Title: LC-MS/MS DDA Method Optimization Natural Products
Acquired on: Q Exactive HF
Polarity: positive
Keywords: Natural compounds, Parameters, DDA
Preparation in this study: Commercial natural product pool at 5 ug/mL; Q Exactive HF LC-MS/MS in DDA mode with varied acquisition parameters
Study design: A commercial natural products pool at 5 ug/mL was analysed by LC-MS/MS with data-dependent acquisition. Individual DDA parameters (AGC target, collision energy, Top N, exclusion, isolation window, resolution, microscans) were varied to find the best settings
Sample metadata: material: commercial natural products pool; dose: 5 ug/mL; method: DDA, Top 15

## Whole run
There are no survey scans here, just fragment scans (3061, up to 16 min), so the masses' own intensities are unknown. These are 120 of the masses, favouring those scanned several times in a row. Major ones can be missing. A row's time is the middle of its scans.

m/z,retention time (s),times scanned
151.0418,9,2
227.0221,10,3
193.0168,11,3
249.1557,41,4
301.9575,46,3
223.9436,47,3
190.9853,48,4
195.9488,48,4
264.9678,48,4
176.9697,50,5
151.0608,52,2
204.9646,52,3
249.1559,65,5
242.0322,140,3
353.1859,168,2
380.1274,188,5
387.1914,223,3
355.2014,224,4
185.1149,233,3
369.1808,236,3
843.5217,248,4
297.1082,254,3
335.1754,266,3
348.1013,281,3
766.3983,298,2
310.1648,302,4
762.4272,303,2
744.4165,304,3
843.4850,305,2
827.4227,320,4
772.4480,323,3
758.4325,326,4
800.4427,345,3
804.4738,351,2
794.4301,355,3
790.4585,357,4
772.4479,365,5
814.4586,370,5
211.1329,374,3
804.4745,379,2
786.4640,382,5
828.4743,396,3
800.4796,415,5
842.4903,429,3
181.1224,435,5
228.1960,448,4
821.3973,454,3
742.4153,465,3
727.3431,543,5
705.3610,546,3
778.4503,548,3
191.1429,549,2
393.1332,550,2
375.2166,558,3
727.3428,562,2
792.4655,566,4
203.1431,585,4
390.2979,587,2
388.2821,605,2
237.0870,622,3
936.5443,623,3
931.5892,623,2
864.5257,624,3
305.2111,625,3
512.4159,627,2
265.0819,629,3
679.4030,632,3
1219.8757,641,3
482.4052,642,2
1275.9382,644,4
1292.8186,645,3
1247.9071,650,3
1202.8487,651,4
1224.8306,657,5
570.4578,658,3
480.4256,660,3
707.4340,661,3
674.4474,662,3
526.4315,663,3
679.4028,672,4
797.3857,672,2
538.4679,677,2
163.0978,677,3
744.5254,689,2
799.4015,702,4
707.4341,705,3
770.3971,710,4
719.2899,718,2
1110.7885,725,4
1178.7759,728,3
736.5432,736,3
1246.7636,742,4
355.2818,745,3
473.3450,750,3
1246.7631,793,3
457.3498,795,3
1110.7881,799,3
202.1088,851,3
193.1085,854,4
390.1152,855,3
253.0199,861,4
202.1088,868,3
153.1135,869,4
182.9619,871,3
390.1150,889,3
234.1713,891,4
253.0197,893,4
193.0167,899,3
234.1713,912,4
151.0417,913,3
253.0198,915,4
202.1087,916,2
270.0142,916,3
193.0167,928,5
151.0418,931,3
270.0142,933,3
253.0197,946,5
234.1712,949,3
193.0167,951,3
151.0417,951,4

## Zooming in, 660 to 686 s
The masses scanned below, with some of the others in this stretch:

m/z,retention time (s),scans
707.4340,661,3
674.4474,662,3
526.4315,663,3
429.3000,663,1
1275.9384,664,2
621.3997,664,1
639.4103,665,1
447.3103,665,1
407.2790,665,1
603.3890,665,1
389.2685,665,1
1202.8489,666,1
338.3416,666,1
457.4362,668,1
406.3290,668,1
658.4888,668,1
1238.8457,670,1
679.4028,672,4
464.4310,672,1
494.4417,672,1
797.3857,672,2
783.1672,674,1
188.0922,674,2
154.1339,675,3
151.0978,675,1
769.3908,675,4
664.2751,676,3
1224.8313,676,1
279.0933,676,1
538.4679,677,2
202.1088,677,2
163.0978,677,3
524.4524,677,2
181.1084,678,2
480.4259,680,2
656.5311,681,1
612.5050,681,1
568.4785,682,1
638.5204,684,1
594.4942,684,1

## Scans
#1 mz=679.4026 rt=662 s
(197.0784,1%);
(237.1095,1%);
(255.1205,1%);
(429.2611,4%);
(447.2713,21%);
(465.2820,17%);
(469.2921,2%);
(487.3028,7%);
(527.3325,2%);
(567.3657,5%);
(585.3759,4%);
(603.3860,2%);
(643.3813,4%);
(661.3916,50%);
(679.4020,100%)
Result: [M+Na]+ of C35H60O11; a weak lead is Monensin B, COC(C(C)C(=O)O)C(C)C1OC2(CCC(C)(C3CCC(C)(C4OC(C5OC(O)(CO)C(C)CC5C)CC4C)O3)O2)CC(O)C1C or something close to it. Estimated probability 0.52. Likely class: Fatty Acyls.
Peak formulas, by exact mass: 429.2611 C24H38NaO5+ | 447.2713 C24H40NaO6+ | 465.2820 C24H42NaO7+ | 487.3028 C27H44NaO6+ (loss of C8H16O5) | 585.3759 C33H54NaO7+ (loss of C2H6O4) | 661.3916 C35H58NaO10+ (loss of H2O) | 679.4020 C35H60NaO11+ (precursor)
Ranked candidates for C35H60O11 [M+Na]+: Monensin B, COC(C(C)C(=O)O)C(C)C1OC2(CCC(C)(C3CCC(C)(C4OC(C5OC(O)(CO)C(C)CC5C)CC4C)O3)O2)CC(O)C1C 43% | other 57%

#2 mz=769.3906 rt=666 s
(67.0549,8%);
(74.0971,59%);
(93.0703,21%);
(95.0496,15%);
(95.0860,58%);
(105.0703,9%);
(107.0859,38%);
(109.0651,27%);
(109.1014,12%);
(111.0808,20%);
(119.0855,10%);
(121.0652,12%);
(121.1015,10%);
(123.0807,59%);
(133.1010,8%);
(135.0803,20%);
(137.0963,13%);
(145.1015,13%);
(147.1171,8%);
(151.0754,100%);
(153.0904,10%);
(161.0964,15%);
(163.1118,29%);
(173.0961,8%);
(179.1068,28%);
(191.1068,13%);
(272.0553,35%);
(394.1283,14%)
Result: Ion C41H57N2O12+, likely [M+H]+ of C41H56N2O12; structure open. Estimated probability 0.86.
Peak formulas, by exact mass: 67.0549 C5H7+ | 74.0971 C4H12N+ | 93.0703 C7H9+ | 95.0496 C6H7O+ | 95.0860 C7H11+ | 105.0703 C8H9+ | 107.0859 C8H11+ | 109.0651 C7H9O+ | 109.1014 C8H13+ | 111.0808 C7H11O+ | 119.0855 C9H11+ | 121.0652 C8H9O+ | 121.1015 C9H13+ | 123.0807 C8H11O+ | 133.1010 C10H13+ | 135.0803 C9H11O+ | 137.0963 C9H13O+ | 145.1015 C11H13+ | 147.1171 C11H15+ | 151.0754 C9H11O2+ | 153.0904 C9H13O2+ | 161.0964 C11H13O+ | 163.1118 C11H15O+ | 173.0961 C12H13O+ | 179.1068 C11H15O2+ | 191.1068 C12H15O2+ | 272.0553 C14H10NO5+ | 394.1283 C22H20NO6+
Ranked candidates for C41H56N2O12 [M+H]+: CCN(CC)C(=O)COc1cc2c(O)c3c(O)c(C)c4c(c13)C(=O)C(C)(OC=CC(OC)C(C)C(O)C(C)C(O)C(C)C(O)C(C)C=CC=C(C)C(=O)N2)O4 29% | CCCNCc1c2c(O)c3c(O)c(C)c4c(c3c1O)C(=O)C(C)(OC=CC(OC)C(C)C(OC(C)=O)C(C)C(O)C(C)C(O)C(C)C=CC=C(C)C(=O)N2)O4 7% | other 64%

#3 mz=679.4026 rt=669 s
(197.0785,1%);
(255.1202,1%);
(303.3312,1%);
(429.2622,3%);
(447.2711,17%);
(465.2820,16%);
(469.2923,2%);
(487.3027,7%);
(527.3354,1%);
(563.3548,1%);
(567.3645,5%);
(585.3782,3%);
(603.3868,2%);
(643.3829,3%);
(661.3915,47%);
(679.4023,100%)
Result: [M+Na]+ of C35H60O11; a weak lead is Monensin B, COC(C(C)C(=O)O)C(C)C1OC2(CCC(C)(C3CCC(C)(C4OC(C5OC(O)(CO)C(C)CC5C)CC4C)O3)O2)CC(O)C1C or something close to it. Estimated probability 0.52. Likely class: Fatty Acyls.
Peak formulas, by exact mass: 429.2622 C24H38NaO5+ | 447.2711 C24H40NaO6+ | 465.2820 C24H42NaO7+ | 487.3027 C27H44NaO6+ (loss of C8H16O5) | 661.3915 C35H58NaO10+ (loss of H2O) | 679.4023 C35H60NaO11+ (precursor)
Ranked candidates for C35H60O11 [M+Na]+: Monensin B, COC(C(C)C(=O)O)C(C)C1OC2(CCC(C)(C3CCC(C)(C4OC(C5OC(O)(CO)C(C)CC5C)CC4C)O3)O2)CC(O)C1C 43% | other 57%

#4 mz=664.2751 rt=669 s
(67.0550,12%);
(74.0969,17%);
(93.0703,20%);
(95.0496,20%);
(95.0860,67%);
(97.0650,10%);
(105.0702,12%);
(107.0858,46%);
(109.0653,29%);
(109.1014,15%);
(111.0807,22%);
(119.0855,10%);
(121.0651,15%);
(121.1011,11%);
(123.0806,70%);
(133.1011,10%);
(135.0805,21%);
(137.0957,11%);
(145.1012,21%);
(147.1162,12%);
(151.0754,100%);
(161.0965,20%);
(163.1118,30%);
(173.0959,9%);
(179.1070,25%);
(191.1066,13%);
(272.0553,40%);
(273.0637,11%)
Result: Composition C36H42NO11+; not identified further. Estimated probability 0.93.
Peak formulas, by exact mass: 67.0550 C5H7+ | 74.0969 C4H12N+ | 93.0703 C7H9+ | 95.0496 C6H7O+ | 95.0860 C7H11+ | 97.0650 C6H9O+ | 105.0702 C8H9+ | 107.0858 C8H11+ | 109.0653 C7H9O+ | 109.1014 C8H13+ | 111.0807 C7H11O+ | 119.0855 C9H11+ | 121.0651 C8H9O+ | 121.1011 C9H13+ | 123.0806 C8H11O+ | 133.1011 C10H13+ | 135.0805 C9H11O+ | 137.0957 C9H13O+ | 145.1012 C11H13+ | 147.1162 C11H15+ | 151.0754 C9H11O2+ | 161.0965 C11H13O+ | 163.1118 C11H15O+ | 173.0959 C12H13O+ | 179.1070 C11H15O2+ | 191.1066 C12H15O2+ | 272.0553 C14H10NO5+ | 273.0637 C14H11NO5+•

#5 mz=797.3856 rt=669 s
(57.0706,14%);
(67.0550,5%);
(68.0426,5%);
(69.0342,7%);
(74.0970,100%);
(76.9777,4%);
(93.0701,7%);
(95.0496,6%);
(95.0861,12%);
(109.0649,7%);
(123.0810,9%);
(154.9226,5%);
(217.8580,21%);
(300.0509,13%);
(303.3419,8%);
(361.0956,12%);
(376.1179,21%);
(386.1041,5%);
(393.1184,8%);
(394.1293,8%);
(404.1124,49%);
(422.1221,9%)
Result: Best ion formula, uncertain: C42H57N2O13+. A better scan would help confirm this. Estimated probability 0.76.
Peak formulas, by exact mass: 57.0706 C4H9+ | 67.0550 C5H7+ | 69.0342 C4H5O+ | 74.0970 C4H12N+ | 93.0701 C7H9+ | 95.0496 C6H7O+ | 95.0861 C7H11+ | 109.0649 C7H9O+ | 123.0810 C8H11O+ | 300.0509 C15H10NO6+ | 361.0956 C21H15NO5+• | 376.1179 C22H18NO5+ | 393.1184 C19H21O9+ | 394.1293 C22H20NO6+ | 404.1124 C23H18NO6+

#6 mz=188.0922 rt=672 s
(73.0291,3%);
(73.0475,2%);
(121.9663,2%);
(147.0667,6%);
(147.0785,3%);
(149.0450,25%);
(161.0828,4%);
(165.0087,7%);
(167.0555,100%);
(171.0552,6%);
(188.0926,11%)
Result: Reads as siloxane background ion. Estimated probability 0.95.

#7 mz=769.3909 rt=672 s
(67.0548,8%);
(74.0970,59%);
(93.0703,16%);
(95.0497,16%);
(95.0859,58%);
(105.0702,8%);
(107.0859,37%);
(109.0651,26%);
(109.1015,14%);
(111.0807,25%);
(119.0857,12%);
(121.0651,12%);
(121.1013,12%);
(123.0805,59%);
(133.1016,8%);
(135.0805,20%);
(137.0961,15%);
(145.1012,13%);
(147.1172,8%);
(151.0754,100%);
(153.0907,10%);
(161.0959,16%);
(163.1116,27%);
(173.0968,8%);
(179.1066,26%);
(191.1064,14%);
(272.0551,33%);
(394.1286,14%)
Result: Ion C41H57N2O12+, likely [M+H]+ of C41H56N2O12; structure open. Estimated probability 0.86.
Peak formulas, by exact mass: 67.0548 C5H7+ | 74.0970 C4H12N+ | 93.0703 C7H9+ | 95.0497 C6H7O+ | 95.0859 C7H11+ | 105.0702 C8H9+ | 107.0859 C8H11+ | 109.0651 C7H9O+ | 109.1015 C8H13+ | 111.0807 C7H11O+ | 119.0857 C9H11+ | 121.0651 C8H9O+ | 121.1013 C9H13+ | 123.0805 C8H11O+ | 133.1016 C10H13+ | 135.0805 C9H11O+ | 137.0961 C9H13O+ | 145.1012 C11H13+ | 147.1172 C11H15+ | 151.0754 C9H11O2+ | 153.0907 C9H13O2+ | 161.0959 C11H13O+ | 163.1116 C11H15O+ | 173.0968 C12H13O+ | 179.1066 C11H15O2+ | 191.1064 C12H15O2+ | 272.0551 C14H10NO5+ | 394.1286 C22H20NO6+
Ranked candidates for C41H56N2O12 [M+H]+: CCN(CC)C(=O)COc1cc2c(O)c3c(O)c(C)c4c(c13)C(=O)C(C)(OC=CC(OC)C(C)C(O)C(C)C(O)C(C)C(O)C(C)C=CC=C(C)C(=O)N2)O4 29% | CCCNCc1c2c(O)c3c(O)c(C)c4c(c3c1O)C(=O)C(C)(OC=CC(OC)C(C)C(OC(C)=O)C(C)C(O)C(C)C(O)C(C)C=CC=C(C)C(=O)N2)O4 7% | other 64%

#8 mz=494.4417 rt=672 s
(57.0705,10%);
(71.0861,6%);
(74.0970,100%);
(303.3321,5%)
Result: Best ion formula, uncertain: C27H60NO6+. A better scan would help confirm this. Estimated probability 0.79.
Peak formulas, by exact mass: 57.0705 C4H9+ | 71.0861 C5H11+

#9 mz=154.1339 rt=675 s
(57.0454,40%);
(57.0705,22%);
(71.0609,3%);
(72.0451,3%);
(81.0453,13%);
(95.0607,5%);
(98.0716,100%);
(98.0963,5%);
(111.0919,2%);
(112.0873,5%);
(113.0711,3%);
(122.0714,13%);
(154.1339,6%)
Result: Ion C8H16N3+, likely [M+H]+ of C8H15N3; structure open. Estimated probability 0.94.
Peak formulas, by exact mass: 57.0454 C2H5N2+ (loss of C6H11N) | 57.0705 C4H9+ (loss of C4H7N3) | 81.0453 C4H5N2+ (loss of C4H11N) | 95.0607 C5H7N2+ (loss of C3H9N) | 98.0716 C4H8N3+ (loss of C4H8) | 98.0963 C6H12N+ (loss of C2H4N2) | 112.0873 C5H10N3+ (loss of C3H6) | 154.1339 C8H16N3+ (precursor)

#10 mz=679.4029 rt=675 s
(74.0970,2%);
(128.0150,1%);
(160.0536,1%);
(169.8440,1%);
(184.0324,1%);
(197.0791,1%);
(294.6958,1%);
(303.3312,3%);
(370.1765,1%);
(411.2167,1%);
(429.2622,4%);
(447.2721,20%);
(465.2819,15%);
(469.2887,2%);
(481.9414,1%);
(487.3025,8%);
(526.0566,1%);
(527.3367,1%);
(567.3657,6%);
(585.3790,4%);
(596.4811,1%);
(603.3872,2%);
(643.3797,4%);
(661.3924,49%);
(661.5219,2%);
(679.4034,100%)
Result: [M+Na]+ of C35H60O11; a weak lead is Monensin B, COC(C(C)C(=O)O)C(C)C1OC2(CCC(C)(C3CCC(C)(C4OC(C5OC(O)(CO)C(C)CC5C)CC4C)O3)O2)CC(O)C1C or something close to it. Estimated probability 0.52. Likely class: Fatty Acyls.
Peak formulas, by exact mass: 429.2622 C24H38NaO5+ | 447.2721 C24H40NaO6+ | 465.2819 C24H42NaO7+ | 487.3025 C27H44NaO6+ (loss of C8H16O5) | 585.3790 C35H53O7+ | 603.3872 C33H56NaO8+ (loss of C2H4O3) | 661.3924 C35H58NaO10+ (loss of H2O) | 679.4034 C35H60NaO11+ (precursor)
Ranked candidates for C35H60O11 [M+Na]+: Monensin B, COC(C(C)C(=O)O)C(C)C1OC2(CCC(C)(C3CCC(C)(C4OC(C5OC(O)(CO)C(C)CC5C)CC4C)O3)O2)CC(O)C1C 43% | other 57%

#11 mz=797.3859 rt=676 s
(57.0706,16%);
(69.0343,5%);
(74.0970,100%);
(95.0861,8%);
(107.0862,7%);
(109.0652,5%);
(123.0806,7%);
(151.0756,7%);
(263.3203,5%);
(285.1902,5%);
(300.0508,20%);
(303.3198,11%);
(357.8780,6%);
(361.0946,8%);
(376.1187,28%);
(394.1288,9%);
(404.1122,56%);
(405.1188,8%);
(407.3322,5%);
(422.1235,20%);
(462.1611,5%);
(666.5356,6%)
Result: Ion C42H57N2O13+, likely [M+H]+ of C42H56N2O13; structure open. A better scan would help confirm this. Estimated probability 0.72.
Peak formulas, by exact mass: 57.0706 C4H9+ | 69.0343 C4H5O+ | 74.0970 C4H12N+ | 95.0861 C7H11+ | 107.0862 C8H11+ | 109.0652 C7H9O+ | 123.0806 C8H11O+ | 151.0756 C9H11O2+ | 300.0508 C15H10NO6+ | 376.1187 C22H18NO5+ | 394.1288 C22H20NO6+ | 405.1188 C20H21O9+ | 407.3322 C29H43O+ | 422.1235 C23H20NO7+ | 462.1611 C19H28NO12+

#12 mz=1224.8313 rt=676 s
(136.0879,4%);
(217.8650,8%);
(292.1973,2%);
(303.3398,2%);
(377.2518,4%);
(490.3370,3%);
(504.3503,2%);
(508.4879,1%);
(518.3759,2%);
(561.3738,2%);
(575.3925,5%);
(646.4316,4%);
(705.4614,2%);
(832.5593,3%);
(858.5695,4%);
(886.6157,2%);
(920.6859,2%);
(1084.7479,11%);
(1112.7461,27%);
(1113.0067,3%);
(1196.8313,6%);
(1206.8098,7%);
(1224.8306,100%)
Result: Ion C62H111N11NaO12+, likely [M+Na]+ of C62H111N11O12; structure open. Estimated probability 0.96.
Peak formulas, by exact mass: 136.0879 C7H10N3+ | 292.1973 C10H23N9Na+ | 508.4879 C36H62N+ | 1224.8306 C62H111N11NaO12+ (precursor)

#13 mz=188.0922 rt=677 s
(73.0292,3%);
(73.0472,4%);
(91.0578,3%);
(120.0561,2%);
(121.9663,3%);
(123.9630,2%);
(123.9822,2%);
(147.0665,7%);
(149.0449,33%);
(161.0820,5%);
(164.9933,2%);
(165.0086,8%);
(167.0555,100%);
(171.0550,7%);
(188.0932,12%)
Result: Reads as siloxane background ion. Estimated probability 0.95.

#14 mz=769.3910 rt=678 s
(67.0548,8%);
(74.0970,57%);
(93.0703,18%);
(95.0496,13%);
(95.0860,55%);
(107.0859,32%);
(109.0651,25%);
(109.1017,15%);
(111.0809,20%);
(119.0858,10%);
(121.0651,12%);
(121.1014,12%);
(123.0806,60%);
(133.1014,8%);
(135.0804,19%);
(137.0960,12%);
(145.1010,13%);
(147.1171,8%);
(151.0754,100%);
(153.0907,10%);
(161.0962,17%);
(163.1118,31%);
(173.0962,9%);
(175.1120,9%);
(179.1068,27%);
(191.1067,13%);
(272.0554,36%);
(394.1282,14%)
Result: Ion C41H57N2O12+, likely [M+H]+ of C41H56N2O12; structure open. Estimated probability 0.86.
Peak formulas, by exact mass: 67.0548 C5H7+ | 74.0970 C4H12N+ | 93.0703 C7H9+ | 95.0496 C6H7O+ | 95.0860 C7H11+ | 107.0859 C8H11+ | 109.0651 C7H9O+ | 109.1017 C8H13+ | 111.0809 C7H11O+ | 119.0858 C9H11+ | 121.0651 C8H9O+ | 121.1014 C9H13+ | 123.0806 C8H11O+ | 133.1014 C10H13+ | 135.0804 C9H11O+ | 137.0960 C9H13O+ | 145.1010 C11H13+ | 147.1171 C11H15+ | 151.0754 C9H11O2+ | 153.0907 C9H13O2+ | 161.0962 C11H13O+ | 163.1118 C11H15O+ | 173.0962 C12H13O+ | 175.1120 C12H15O+ | 179.1068 C11H15O2+ | 191.1067 C12H15O2+ | 272.0554 C14H10NO5+ | 394.1282 C22H20NO6+
Ranked candidates for C41H56N2O12 [M+H]+: CCN(CC)C(=O)COc1cc2c(O)c3c(O)c(C)c4c(c13)C(=O)C(C)(OC=CC(OC)C(C)C(O)C(C)C(O)C(C)C(O)C(C)C=CC=C(C)C(=O)N2)O4 29% | CCCNCc1c2c(O)c3c(O)c(C)c4c(c3c1O)C(=O)C(C)(OC=CC(OC)C(C)C(OC(C)=O)C(C)C(O)C(C)C(O)C(C)C=CC=C(C)C(=O)N2)O4 7% | other 64%

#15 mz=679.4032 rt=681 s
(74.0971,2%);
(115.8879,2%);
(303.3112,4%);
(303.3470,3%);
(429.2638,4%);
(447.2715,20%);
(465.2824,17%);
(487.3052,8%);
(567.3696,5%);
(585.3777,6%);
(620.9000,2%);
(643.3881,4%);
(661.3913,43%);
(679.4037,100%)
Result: [M+Na]+ of C35H60O11; a weak lead is Monensin B, COC(C(C)C(=O)O)C(C)C1OC2(CCC(C)(C3CCC(C)(C4OC(C5OC(O)(CO)C(C)CC5C)CC4C)O3)O2)CC(O)C1C or something close to it. Estimated probability 0.52. Likely class: Fatty Acyls.
Peak formulas, by exact mass: 447.2715 C24H40NaO6+ | 465.2824 C24H42NaO7+ | 487.3052 C27H44NaO6+ (loss of C8H16O5) | 661.3913 C35H58NaO10+ (loss of H2O) | 679.4037 C35H60NaO11+ (precursor)
Ranked candidates for C35H60O11 [M+Na]+: Monensin B, COC(C(C)C(=O)O)C(C)C1OC2(CCC(C)(C3CCC(C)(C4OC(C5OC(O)(CO)C(C)CC5C)CC4C)O3)O2)CC(O)C1C 43% | other 57%

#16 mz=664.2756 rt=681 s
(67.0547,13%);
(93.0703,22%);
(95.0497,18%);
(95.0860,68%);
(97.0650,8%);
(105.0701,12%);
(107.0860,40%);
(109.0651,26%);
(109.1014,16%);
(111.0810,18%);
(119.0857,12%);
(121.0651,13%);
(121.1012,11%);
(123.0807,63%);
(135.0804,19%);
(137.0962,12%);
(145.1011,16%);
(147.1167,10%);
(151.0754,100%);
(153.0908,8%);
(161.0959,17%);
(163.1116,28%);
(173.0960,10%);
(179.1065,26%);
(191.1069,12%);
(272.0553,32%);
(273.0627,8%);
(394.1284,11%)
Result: Composition C36H42NO11+; not identified further. Estimated probability 0.93.
Peak formulas, by exact mass: 67.0547 C5H7+ | 93.0703 C7H9+ | 95.0497 C6H7O+ | 95.0860 C7H11+ | 97.0650 C6H9O+ | 105.0701 C8H9+ | 107.0860 C8H11+ | 109.0651 C7H9O+ | 109.1014 C8H13+ | 111.0810 C7H11O+ | 119.0857 C9H11+ | 121.0651 C8H9O+ | 121.1012 C9H13+ | 123.0807 C8H11O+ | 135.0804 C9H11O+ | 137.0962 C9H13O+ | 145.1011 C11H13+ | 147.1167 C11H15+ | 151.0754 C9H11O2+ | 153.0908 C9H13O2+ | 161.0959 C11H13O+ | 163.1116 C11H15O+ | 173.0960 C12H13O+ | 179.1065 C11H15O2+ | 191.1069 C12H15O2+ | 272.0553 C14H10NO5+ | 394.1284 C22H20NO6+

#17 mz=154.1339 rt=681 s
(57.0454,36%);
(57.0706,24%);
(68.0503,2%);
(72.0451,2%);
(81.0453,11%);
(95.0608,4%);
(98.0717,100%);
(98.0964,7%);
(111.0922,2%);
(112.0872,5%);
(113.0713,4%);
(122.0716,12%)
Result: Ion C8H16N3+, likely [M+H]+ of C8H15N3; structure open. Estimated probability 0.94.
Peak formulas, by exact mass: 57.0454 C2H5N2+ (loss of C6H11N) | 57.0706 C4H9+ (loss of C4H7N3) | 81.0453 C4H5N2+ (loss of C4H11N) | 98.0717 C4H8N3+ (loss of C4H8) | 98.0964 C6H12N+ (loss of C2H4N2) | 112.0872 C5H10N3+ (loss of C3H6)

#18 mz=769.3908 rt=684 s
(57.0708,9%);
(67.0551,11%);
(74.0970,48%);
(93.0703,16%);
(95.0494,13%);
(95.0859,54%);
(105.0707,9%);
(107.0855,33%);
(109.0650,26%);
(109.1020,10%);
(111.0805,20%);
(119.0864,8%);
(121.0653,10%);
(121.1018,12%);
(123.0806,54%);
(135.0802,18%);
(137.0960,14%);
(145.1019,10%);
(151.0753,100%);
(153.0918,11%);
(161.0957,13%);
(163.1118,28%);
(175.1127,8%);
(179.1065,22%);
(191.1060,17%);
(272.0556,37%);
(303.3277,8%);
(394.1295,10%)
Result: Ion C41H57N2O12+, likely [M+H]+ of C41H56N2O12; structure open. Estimated probability 0.86.
Peak formulas, by exact mass: 57.0708 C4H9+ | 67.0551 C5H7+ | 74.0970 C4H12N+ | 93.0703 C7H9+ | 95.0494 C6H7O+ | 95.0859 C7H11+ | 105.0707 C8H9+ | 107.0855 C8H11+ | 109.0650 C7H9O+ | 109.1020 C8H13+ | 111.0805 C7H11O+ | 119.0864 C9H11+ | 121.0653 C8H9O+ | 121.1018 C9H13+ | 123.0806 C8H11O+ | 135.0802 C9H11O+ | 137.0960 C9H13O+ | 145.1019 C11H13+ | 151.0753 C9H11O2+ | 153.0918 C9H13O2+ | 161.0957 C11H13O+ | 163.1118 C11H15O+ | 175.1127 C12H15O+ | 179.1065 C11H15O2+ | 191.1060 C12H15O2+ | 272.0556 C14H10NO5+ | 394.1295 C22H20NO6+
Ranked candidates for C41H56N2O12 [M+H]+: CCN(CC)C(=O)COc1cc2c(O)c3c(O)c(C)c4c(c13)C(=O)C(C)(OC=CC(OC)C(C)C(O)C(C)C(O)C(C)C(O)C(C)C=CC=C(C)C(=O)N2)O4 29% | CCCNCc1c2c(O)c3c(O)c(C)c4c(c3c1O)C(=O)C(C)(OC=CC(OC)C(C)C(OC(C)=O)C(C)C(O)C(C)C(O)C(C)C=CC=C(C)C(=O)N2)O4 7% | other 64%

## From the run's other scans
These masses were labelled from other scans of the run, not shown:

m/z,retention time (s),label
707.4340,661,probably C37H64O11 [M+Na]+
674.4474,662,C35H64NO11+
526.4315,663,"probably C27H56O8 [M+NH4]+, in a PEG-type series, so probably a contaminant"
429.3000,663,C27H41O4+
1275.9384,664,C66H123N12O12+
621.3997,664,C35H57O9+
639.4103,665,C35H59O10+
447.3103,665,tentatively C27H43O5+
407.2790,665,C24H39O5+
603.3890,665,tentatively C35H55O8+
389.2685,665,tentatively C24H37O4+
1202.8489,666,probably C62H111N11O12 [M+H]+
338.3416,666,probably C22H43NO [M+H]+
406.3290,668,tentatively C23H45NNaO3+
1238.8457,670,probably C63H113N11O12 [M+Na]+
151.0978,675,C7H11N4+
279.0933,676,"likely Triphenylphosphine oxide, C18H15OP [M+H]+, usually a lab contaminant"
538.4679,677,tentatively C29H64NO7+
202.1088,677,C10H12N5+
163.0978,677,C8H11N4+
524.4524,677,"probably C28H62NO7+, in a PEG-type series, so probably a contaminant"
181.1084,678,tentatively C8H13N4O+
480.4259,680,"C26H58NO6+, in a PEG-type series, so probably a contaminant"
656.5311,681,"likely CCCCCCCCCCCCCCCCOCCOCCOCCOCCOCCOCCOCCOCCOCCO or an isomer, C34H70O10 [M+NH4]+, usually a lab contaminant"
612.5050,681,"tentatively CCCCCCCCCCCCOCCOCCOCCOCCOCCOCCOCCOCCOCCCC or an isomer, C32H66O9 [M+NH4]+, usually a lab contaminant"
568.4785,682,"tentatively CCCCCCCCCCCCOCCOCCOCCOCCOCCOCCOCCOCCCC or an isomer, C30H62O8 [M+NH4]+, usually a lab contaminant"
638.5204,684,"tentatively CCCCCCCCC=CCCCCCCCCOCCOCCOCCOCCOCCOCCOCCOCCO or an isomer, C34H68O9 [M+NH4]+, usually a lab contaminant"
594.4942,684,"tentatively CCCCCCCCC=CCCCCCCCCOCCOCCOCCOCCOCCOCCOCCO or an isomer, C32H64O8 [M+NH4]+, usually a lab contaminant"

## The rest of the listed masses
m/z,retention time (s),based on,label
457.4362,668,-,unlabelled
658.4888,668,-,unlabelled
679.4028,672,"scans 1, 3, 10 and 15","tentatively Monensin B or an isomer, C35H60O11 [M+Na]+"
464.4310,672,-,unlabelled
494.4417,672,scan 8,tentatively C27H60NO6+
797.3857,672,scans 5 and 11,probably C42H56N2O13 [M+H]+
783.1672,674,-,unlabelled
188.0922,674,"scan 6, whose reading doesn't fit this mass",unlabelled
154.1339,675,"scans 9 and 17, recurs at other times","probably C8H15N3 [M+H]+ (perhaps background, or a peak's tail)"
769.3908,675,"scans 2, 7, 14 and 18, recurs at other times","probably C41H56N2O12 [M+H]+ (perhaps background, or a peak's tail)"
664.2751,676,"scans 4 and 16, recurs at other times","C36H42NO11+ (perhaps background, or a peak's tail)"
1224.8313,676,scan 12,probably C62H111N11O12 [M+Na]+